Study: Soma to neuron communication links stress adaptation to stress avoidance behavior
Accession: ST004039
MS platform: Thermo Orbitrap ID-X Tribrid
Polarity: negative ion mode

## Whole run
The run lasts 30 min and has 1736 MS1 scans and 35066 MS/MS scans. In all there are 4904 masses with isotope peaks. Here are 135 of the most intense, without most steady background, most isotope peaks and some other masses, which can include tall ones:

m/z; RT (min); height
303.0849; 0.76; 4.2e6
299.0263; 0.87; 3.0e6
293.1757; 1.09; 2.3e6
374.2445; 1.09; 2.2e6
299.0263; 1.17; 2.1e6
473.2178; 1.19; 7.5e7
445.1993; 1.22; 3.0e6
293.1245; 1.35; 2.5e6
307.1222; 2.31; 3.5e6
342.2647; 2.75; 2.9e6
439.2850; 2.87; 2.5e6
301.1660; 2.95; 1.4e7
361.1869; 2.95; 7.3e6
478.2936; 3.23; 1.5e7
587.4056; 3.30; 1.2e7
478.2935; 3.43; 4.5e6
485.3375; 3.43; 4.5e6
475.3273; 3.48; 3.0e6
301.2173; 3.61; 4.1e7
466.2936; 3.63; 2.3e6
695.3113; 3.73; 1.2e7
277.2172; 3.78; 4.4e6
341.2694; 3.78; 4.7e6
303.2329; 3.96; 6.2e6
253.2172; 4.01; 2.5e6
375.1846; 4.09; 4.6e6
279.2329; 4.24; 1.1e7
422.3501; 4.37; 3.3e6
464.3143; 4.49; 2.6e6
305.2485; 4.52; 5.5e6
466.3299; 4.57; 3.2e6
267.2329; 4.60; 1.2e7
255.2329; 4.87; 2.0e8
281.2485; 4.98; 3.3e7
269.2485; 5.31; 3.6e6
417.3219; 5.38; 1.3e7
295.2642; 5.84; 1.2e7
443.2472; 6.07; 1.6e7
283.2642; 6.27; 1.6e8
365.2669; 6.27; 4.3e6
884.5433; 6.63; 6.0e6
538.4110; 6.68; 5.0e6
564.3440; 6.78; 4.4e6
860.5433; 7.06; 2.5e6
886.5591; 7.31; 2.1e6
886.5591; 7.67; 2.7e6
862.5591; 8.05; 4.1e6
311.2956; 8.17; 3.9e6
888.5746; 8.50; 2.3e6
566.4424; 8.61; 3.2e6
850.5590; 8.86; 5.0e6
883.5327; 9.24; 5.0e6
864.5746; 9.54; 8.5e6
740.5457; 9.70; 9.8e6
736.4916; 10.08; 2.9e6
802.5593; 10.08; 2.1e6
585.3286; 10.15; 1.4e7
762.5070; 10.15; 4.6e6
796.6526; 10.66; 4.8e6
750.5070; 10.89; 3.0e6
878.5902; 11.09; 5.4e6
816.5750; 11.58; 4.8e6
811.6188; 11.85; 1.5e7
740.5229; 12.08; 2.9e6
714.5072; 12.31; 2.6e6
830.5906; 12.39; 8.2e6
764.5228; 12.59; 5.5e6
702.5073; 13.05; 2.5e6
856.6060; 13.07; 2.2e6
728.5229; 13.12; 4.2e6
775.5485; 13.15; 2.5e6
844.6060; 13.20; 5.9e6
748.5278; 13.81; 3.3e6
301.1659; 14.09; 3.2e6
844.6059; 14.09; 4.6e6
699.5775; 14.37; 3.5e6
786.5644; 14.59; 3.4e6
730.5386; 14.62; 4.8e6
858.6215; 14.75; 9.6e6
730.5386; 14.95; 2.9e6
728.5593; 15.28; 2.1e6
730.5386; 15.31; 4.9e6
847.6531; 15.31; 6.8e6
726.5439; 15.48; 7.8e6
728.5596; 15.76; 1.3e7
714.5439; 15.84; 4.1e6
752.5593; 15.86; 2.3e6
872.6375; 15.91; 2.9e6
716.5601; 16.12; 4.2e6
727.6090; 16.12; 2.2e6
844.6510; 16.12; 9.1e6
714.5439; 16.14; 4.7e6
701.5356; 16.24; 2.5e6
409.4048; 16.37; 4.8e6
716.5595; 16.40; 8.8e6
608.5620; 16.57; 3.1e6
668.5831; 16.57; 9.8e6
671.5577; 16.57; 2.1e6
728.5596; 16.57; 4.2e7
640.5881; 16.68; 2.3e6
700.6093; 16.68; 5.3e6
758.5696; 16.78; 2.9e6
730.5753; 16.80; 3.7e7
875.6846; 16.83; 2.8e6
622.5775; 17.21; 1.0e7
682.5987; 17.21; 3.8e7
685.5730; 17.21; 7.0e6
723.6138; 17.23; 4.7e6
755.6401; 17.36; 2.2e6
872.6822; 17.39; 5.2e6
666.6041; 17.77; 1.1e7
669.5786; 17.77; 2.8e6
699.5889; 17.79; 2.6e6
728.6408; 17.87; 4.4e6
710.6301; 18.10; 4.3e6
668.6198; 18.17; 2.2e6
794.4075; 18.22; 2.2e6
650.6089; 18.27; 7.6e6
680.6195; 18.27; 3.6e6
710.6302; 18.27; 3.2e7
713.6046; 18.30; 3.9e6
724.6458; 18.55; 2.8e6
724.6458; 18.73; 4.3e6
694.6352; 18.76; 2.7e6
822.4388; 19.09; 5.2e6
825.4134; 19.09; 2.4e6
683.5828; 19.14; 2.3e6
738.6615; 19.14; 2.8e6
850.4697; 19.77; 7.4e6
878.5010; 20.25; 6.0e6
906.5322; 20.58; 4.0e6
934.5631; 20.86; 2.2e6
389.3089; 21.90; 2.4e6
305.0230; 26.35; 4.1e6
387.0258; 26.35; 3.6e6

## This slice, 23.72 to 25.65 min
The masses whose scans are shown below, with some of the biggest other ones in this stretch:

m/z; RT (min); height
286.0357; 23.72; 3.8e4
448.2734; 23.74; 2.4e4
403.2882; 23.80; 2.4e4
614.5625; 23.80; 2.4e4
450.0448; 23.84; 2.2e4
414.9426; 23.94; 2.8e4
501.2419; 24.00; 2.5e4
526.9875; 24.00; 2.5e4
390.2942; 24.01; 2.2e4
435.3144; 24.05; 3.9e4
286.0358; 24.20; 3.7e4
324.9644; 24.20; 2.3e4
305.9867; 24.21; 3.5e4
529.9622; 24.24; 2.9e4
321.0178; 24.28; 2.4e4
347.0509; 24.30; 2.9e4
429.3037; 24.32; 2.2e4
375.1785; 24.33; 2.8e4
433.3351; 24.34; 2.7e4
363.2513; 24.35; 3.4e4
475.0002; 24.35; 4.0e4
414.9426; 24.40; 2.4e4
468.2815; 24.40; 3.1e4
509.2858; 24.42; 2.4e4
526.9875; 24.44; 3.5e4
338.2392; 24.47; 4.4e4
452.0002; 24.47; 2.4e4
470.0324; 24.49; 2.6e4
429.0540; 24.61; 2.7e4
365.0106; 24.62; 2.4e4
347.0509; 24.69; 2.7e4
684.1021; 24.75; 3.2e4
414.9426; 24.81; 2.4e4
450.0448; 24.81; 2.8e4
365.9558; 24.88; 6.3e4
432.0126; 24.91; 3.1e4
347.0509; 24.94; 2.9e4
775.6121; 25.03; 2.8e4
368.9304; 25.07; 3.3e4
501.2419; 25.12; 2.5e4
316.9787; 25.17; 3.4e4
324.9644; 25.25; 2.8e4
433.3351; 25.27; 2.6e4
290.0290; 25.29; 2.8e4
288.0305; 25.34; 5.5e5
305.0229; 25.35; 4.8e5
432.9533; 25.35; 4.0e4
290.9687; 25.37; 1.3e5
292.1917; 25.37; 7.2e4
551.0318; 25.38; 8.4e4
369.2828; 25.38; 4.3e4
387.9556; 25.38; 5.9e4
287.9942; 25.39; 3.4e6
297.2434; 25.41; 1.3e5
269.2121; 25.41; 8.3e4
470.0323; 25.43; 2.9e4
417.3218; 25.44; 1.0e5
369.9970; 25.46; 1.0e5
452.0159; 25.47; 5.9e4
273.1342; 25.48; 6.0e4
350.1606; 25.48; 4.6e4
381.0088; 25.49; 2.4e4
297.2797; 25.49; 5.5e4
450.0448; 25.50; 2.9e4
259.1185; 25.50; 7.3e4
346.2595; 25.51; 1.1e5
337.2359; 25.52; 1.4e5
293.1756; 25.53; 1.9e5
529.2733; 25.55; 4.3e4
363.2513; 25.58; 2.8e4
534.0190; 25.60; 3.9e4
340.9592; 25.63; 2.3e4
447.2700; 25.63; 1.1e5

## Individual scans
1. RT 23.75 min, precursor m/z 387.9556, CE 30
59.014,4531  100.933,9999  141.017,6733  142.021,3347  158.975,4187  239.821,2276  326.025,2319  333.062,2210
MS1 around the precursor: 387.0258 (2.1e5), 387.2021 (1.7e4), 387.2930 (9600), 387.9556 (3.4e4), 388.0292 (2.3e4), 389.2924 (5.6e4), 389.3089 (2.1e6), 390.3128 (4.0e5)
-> Reads as inorganic or metal-containing ion. A better scan would help confirm this. Estimated probability 0.78. The spectrum may be mixed.

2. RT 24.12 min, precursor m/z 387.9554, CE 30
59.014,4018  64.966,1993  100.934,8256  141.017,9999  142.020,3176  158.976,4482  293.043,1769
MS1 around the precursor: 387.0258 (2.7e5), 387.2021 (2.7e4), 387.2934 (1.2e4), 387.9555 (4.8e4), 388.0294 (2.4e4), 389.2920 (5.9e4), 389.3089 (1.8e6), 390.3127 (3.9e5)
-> Reads as inorganic or metal-containing ion. A better scan would help confirm this. Estimated probability 0.78. The spectrum may be mixed.

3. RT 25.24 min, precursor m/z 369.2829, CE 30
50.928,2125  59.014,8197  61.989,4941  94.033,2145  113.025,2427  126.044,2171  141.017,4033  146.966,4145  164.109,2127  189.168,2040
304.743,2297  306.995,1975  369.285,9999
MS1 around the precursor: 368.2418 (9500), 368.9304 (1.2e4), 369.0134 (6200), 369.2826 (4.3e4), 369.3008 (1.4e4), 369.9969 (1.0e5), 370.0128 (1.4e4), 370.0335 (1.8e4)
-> Formula: undetermined. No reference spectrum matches. The spectrum may be mixed.

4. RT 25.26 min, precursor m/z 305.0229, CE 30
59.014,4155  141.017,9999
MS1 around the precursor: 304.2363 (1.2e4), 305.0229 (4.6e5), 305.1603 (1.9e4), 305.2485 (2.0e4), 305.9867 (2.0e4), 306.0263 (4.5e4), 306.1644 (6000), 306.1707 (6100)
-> Likely salt cluster ion: C8H12O8Na3-. Estimated probability 0.97.

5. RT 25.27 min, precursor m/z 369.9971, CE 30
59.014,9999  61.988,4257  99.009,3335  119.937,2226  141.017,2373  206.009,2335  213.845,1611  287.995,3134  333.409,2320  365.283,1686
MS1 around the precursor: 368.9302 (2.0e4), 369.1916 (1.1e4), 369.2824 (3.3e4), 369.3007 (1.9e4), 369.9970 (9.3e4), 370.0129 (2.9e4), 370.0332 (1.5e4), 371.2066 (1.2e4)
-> Likely magnesium adduct ion: MgC16H9NO6Cl-. Estimated probability 0.51. The spectrum may be mixed.

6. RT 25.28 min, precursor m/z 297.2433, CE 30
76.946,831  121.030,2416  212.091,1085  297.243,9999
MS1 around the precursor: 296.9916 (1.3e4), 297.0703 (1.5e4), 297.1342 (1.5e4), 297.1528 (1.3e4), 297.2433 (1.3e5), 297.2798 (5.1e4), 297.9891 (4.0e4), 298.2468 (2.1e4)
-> Ion formula probably C18H33O3-. The spectrum may be mixed.

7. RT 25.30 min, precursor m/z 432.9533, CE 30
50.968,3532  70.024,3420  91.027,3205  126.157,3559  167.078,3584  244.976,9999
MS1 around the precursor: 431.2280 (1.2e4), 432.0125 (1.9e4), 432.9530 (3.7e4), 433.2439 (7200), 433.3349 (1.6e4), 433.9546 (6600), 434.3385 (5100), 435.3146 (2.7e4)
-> Reads as inorganic or metal-containing ion. A better scan would help confirm this. Estimated probability 0.78.

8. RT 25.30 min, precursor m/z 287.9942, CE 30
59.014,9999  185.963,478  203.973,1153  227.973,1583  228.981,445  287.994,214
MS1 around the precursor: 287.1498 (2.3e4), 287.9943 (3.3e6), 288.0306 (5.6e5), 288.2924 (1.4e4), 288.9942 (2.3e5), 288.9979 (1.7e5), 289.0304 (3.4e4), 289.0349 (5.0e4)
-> Neutral losses: C2H4O2 to 227.973. Ranked ion formulas (unconfirmed): C8H8N3O5P2-, score 0.59; C6H11NO8PS-, score 0.20. If right, neutral C8H9N3O5P2, [M-H]-. If C8H8N3O5P2-: assigned product ions: 227.973 C6H4N3O3P2-, 203.973 C4H4N3O3P2-, 59.014 C2H3O2-. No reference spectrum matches.

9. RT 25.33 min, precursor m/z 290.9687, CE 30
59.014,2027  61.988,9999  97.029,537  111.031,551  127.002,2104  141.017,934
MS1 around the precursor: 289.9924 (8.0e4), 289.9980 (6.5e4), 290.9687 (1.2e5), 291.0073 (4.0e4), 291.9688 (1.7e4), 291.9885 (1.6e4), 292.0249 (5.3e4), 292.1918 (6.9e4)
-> Formula: undetermined. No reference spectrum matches.

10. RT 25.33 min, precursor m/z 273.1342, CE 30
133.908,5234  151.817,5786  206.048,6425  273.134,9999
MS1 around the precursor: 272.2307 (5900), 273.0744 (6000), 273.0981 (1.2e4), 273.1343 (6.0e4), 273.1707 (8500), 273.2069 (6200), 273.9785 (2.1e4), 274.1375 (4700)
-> Ion formula probably C13H21O6-. A better scan would help confirm this. Much of the strong signal is not assigned to this ion.

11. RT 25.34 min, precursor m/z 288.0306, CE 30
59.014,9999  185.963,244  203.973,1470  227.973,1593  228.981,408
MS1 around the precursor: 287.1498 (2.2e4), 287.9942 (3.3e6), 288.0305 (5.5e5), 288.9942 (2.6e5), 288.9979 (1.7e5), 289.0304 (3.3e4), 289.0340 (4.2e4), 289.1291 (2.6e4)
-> Ranked ion formulas (unconfirmed): C7H15NO7PS-, score 0.19. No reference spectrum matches. The spectrum may be mixed.

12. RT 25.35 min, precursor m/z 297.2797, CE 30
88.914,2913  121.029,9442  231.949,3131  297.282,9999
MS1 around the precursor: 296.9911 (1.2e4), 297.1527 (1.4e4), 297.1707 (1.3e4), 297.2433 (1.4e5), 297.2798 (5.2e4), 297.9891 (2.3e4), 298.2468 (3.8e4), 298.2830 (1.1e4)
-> Composition C19H37O2-; not identified further. The spectrum may be mixed.

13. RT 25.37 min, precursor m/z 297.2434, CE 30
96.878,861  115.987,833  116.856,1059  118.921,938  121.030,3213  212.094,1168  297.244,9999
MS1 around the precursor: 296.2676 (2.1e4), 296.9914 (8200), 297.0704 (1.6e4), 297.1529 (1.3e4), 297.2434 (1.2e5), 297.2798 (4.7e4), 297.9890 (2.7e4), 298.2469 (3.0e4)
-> Ion formula probably C18H33O3-. The spectrum may be mixed.

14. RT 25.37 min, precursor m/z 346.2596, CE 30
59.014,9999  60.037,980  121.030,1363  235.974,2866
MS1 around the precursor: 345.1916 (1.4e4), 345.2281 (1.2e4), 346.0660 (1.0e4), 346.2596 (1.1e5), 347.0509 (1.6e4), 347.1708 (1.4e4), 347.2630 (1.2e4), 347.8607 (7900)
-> Composition C18H36NO5-; not identified further. Estimated probability 0.98.
Possible structures for C16H33NO3 [M+CH3COO]- (probability):
Lauryl diethanolamide, CCCCCCCCCCCC(=O)N(CCO)CCO: 0.28
N-[2-(2-hydroxyethoxy)ethyl]dodecanamide, CCCCCCCCCCCC(=O)NCCOCCO: 0.04
not listed: 0.68
Fragment ions:
121.030: C7H5O2-
59.014: C2H3O2-

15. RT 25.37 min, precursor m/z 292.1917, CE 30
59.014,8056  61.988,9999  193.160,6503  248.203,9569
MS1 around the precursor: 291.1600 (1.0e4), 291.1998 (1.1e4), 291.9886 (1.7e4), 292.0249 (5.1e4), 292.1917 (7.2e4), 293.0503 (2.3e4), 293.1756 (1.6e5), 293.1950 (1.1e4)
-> Ion formula probably C17H26NO3-. Another ion of the same compound would help confirm this. Estimated probability 0.89. The spectrum may be mixed.
Fragment ions:
248.203: C16H26NO-
193.160: C13H21O-
59.014: C2H3O2-

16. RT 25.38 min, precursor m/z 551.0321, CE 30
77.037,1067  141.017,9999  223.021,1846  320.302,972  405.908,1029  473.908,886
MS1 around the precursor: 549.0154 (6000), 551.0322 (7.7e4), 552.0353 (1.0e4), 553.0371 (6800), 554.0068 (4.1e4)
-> Likely salt cluster ion: C14H21O14Na6-. A better scan would help confirm this. Estimated probability 0.74.

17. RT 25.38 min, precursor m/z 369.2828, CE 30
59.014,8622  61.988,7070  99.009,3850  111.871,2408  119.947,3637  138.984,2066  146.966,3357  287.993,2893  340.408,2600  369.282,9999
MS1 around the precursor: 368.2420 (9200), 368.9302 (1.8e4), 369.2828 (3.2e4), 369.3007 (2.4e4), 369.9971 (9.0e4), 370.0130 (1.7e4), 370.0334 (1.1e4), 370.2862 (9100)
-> Formula: undetermined. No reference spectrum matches. The spectrum may be mixed.

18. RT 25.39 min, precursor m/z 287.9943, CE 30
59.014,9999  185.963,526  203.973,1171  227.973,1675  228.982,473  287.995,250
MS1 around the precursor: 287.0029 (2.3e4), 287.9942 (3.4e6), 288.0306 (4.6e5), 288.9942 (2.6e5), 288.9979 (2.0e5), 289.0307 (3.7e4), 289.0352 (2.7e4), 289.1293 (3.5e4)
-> Neutral losses: C2H4O2 to 227.973. Ranked ion formulas (unconfirmed): C8H8N3O5P2-, score 0.58; C6H11NO8PS-, score 0.30. If right, neutral C8H9N3O5P2, [M-H]-. If C8H8N3O5P2-: assigned product ions: 227.973 C6H4N3O3P2-, 203.973 C4H4N3O3P2-, 59.014 C2H3O2-. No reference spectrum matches.

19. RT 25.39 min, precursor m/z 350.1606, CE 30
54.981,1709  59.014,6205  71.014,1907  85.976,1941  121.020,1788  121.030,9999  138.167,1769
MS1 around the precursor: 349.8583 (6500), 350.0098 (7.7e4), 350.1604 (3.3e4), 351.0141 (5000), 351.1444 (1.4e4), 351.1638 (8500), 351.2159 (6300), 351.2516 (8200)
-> Composition C18H24NO6-; not identified further. Estimated probability 0.92.
Fragment ions:
121.030: C7H5O2-
71.014: C3H3O2-
59.014: C2H3O2-

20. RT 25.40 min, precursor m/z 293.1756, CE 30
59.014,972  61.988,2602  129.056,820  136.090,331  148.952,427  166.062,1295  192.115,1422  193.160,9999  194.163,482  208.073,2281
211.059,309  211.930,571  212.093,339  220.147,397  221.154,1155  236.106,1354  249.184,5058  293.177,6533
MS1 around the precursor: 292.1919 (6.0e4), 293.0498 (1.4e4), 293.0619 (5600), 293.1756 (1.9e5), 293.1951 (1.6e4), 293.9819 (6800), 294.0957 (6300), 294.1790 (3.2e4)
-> Composition C17H25O4-; not identified further. A better scan would help confirm this. Estimated probability 0.97.
Fragment ions:
293.177: C17H25O4- precursor
236.106: C13H16O4-•
221.154: C14H21O2-
193.160: C13H21O-
192.115: C12H16O2-•
129.056: C6H9O3-
59.014: C2H3O2-

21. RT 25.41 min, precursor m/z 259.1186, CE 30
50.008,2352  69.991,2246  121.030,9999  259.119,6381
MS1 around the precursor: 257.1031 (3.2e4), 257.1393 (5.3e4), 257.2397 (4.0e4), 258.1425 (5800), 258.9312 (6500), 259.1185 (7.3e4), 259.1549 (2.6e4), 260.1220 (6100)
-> Composition C12H19O6-; not identified further. A better scan would help confirm this. Estimated probability 0.95.
Fragment ions:
259.119: C12H19O6- precursor
121.030: C7H5O2-

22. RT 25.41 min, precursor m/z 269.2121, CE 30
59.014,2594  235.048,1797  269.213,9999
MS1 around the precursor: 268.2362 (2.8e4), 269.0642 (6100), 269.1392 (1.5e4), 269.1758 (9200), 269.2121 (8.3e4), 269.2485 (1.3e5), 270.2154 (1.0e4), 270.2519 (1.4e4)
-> Ion formula probably C16H29O3-. A better scan would help confirm this. Estimated probability 0.77. The spectrum may be mixed.
Fragment ions:
269.213: C16H29O3- precursor
59.014: C2H3O2-

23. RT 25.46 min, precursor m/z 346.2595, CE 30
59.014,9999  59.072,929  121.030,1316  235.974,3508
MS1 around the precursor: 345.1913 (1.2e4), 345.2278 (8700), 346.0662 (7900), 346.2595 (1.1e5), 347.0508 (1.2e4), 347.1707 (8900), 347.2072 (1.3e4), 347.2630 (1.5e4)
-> Composition C18H36NO5-; not identified further. Estimated probability 0.98.
Possible structures for C16H33NO3 [M+CH3COO]- (probability):
Lauryl diethanolamide, CCCCCCCCCCCC(=O)N(CCO)CCO: 0.28
N-[2-(2-hydroxyethoxy)ethyl]dodecanamide, CCCCCCCCCCCC(=O)NCCOCCO: 0.04
not listed: 0.68
Fragment ions:
121.030: C7H5O2-
59.014: C2H3O2-

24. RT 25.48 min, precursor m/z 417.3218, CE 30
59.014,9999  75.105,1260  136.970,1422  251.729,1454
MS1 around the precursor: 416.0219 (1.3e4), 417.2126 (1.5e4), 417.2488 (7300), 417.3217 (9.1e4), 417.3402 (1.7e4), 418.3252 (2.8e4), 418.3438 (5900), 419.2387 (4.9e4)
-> Composition C23H45O6-; not identified further. Estimated probability 0.92.
Fragment ions:
59.014: C2H3O2-

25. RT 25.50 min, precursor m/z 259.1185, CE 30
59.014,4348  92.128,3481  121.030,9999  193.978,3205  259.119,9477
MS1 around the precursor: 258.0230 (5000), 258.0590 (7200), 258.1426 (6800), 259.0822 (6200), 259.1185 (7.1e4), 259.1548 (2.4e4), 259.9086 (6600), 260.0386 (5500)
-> Composition C12H19O6-; not identified further. Estimated probability 0.94.
Fragment ions:
259.119: C12H19O6- precursor
121.030: C7H5O2-
59.014: C2H3O2-

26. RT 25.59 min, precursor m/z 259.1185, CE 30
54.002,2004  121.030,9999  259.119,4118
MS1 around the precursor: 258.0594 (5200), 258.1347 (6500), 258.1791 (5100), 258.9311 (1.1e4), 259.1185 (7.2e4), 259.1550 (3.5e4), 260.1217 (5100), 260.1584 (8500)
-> Ion formula probably C12H19O6-. A better scan would help confirm this. Estimated probability 0.88.
Fragment ions:
259.119: C12H19O6- precursor
121.030: C7H5O2-

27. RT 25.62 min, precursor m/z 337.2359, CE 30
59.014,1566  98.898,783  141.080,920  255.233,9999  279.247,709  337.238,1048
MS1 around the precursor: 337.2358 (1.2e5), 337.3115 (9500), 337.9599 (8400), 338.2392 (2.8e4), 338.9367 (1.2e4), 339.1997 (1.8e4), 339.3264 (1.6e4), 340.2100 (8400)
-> Ion formula probably C20H33O4-. Estimated probability 0.74.
Fragment ions:
337.238: C20H33O4- precursor
255.233: C16H31O2-
59.014: C2H3O2-

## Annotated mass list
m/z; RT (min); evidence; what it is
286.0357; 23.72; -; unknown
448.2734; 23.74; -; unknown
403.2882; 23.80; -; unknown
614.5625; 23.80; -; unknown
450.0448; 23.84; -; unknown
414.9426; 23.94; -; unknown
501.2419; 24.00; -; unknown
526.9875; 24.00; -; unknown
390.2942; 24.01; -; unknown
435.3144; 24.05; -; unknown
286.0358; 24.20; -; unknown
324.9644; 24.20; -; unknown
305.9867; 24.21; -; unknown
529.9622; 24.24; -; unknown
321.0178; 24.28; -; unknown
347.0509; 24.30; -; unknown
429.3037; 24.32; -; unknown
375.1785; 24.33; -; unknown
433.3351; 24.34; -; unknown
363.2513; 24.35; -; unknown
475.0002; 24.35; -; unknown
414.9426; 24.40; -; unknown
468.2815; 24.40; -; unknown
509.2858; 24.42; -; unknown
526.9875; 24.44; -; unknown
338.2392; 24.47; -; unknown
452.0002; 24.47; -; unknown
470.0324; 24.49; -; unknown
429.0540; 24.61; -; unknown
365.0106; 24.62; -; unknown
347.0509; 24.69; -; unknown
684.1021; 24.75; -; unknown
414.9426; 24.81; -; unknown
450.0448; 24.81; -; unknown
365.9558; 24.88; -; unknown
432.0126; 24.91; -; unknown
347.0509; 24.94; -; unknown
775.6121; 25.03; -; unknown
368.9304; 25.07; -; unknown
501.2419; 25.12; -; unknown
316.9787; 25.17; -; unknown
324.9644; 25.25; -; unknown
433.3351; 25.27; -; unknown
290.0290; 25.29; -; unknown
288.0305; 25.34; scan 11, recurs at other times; unknown (perhaps background, or a peak's tail)
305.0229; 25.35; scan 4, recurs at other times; probably a salt cluster ion (perhaps background, or a peak's tail)
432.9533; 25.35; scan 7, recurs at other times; probably an inorganic or metal-containing ion (perhaps background, or a peak's tail)
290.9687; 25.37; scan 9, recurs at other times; unknown (perhaps background, or a peak's tail)
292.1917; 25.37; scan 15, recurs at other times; tentatively C17H26NO3- (the spectrum may be mixed) (perhaps background, or a peak's tail)
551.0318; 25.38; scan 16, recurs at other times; probably a salt cluster ion (perhaps background, or a peak's tail)
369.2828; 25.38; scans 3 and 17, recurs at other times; unknown (perhaps background, or a peak's tail)
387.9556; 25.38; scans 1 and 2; probably an inorganic or metal-containing ion
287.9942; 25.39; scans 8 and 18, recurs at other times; unknown (perhaps background, or a peak's tail)
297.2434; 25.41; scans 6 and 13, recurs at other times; tentatively C18H33O3- (the spectrum may be mixed) (perhaps background, or a peak's tail)
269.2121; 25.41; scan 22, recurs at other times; tentatively C16H29O3- (the spectrum may be mixed) (perhaps background, or a peak's tail)
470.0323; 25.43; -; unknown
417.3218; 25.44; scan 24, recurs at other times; C23H45O6- (perhaps background, or a peak's tail)
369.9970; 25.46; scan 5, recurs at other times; probably a magnesium adduct ion (perhaps background, or a peak's tail)
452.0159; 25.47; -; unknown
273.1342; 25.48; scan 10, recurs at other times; tentatively C13H21O6- (the spectrum may be mixed) (perhaps background, or a peak's tail)
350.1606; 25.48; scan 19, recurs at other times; C18H24NO6- (perhaps background, or a peak's tail)
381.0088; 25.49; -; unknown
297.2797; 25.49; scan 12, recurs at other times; probably C19H37O2- (the spectrum may be mixed) (perhaps background, or a peak's tail)
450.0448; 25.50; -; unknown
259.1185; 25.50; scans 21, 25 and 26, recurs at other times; probably C12H19O6- (perhaps background, or a peak's tail)
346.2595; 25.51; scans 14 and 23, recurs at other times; C18H36NO5- (perhaps background, or a peak's tail)
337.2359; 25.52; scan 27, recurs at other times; tentatively C20H33O4- (perhaps background, or a peak's tail)
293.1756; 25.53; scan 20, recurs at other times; probably C17H25O4- (perhaps background, or a peak's tail)
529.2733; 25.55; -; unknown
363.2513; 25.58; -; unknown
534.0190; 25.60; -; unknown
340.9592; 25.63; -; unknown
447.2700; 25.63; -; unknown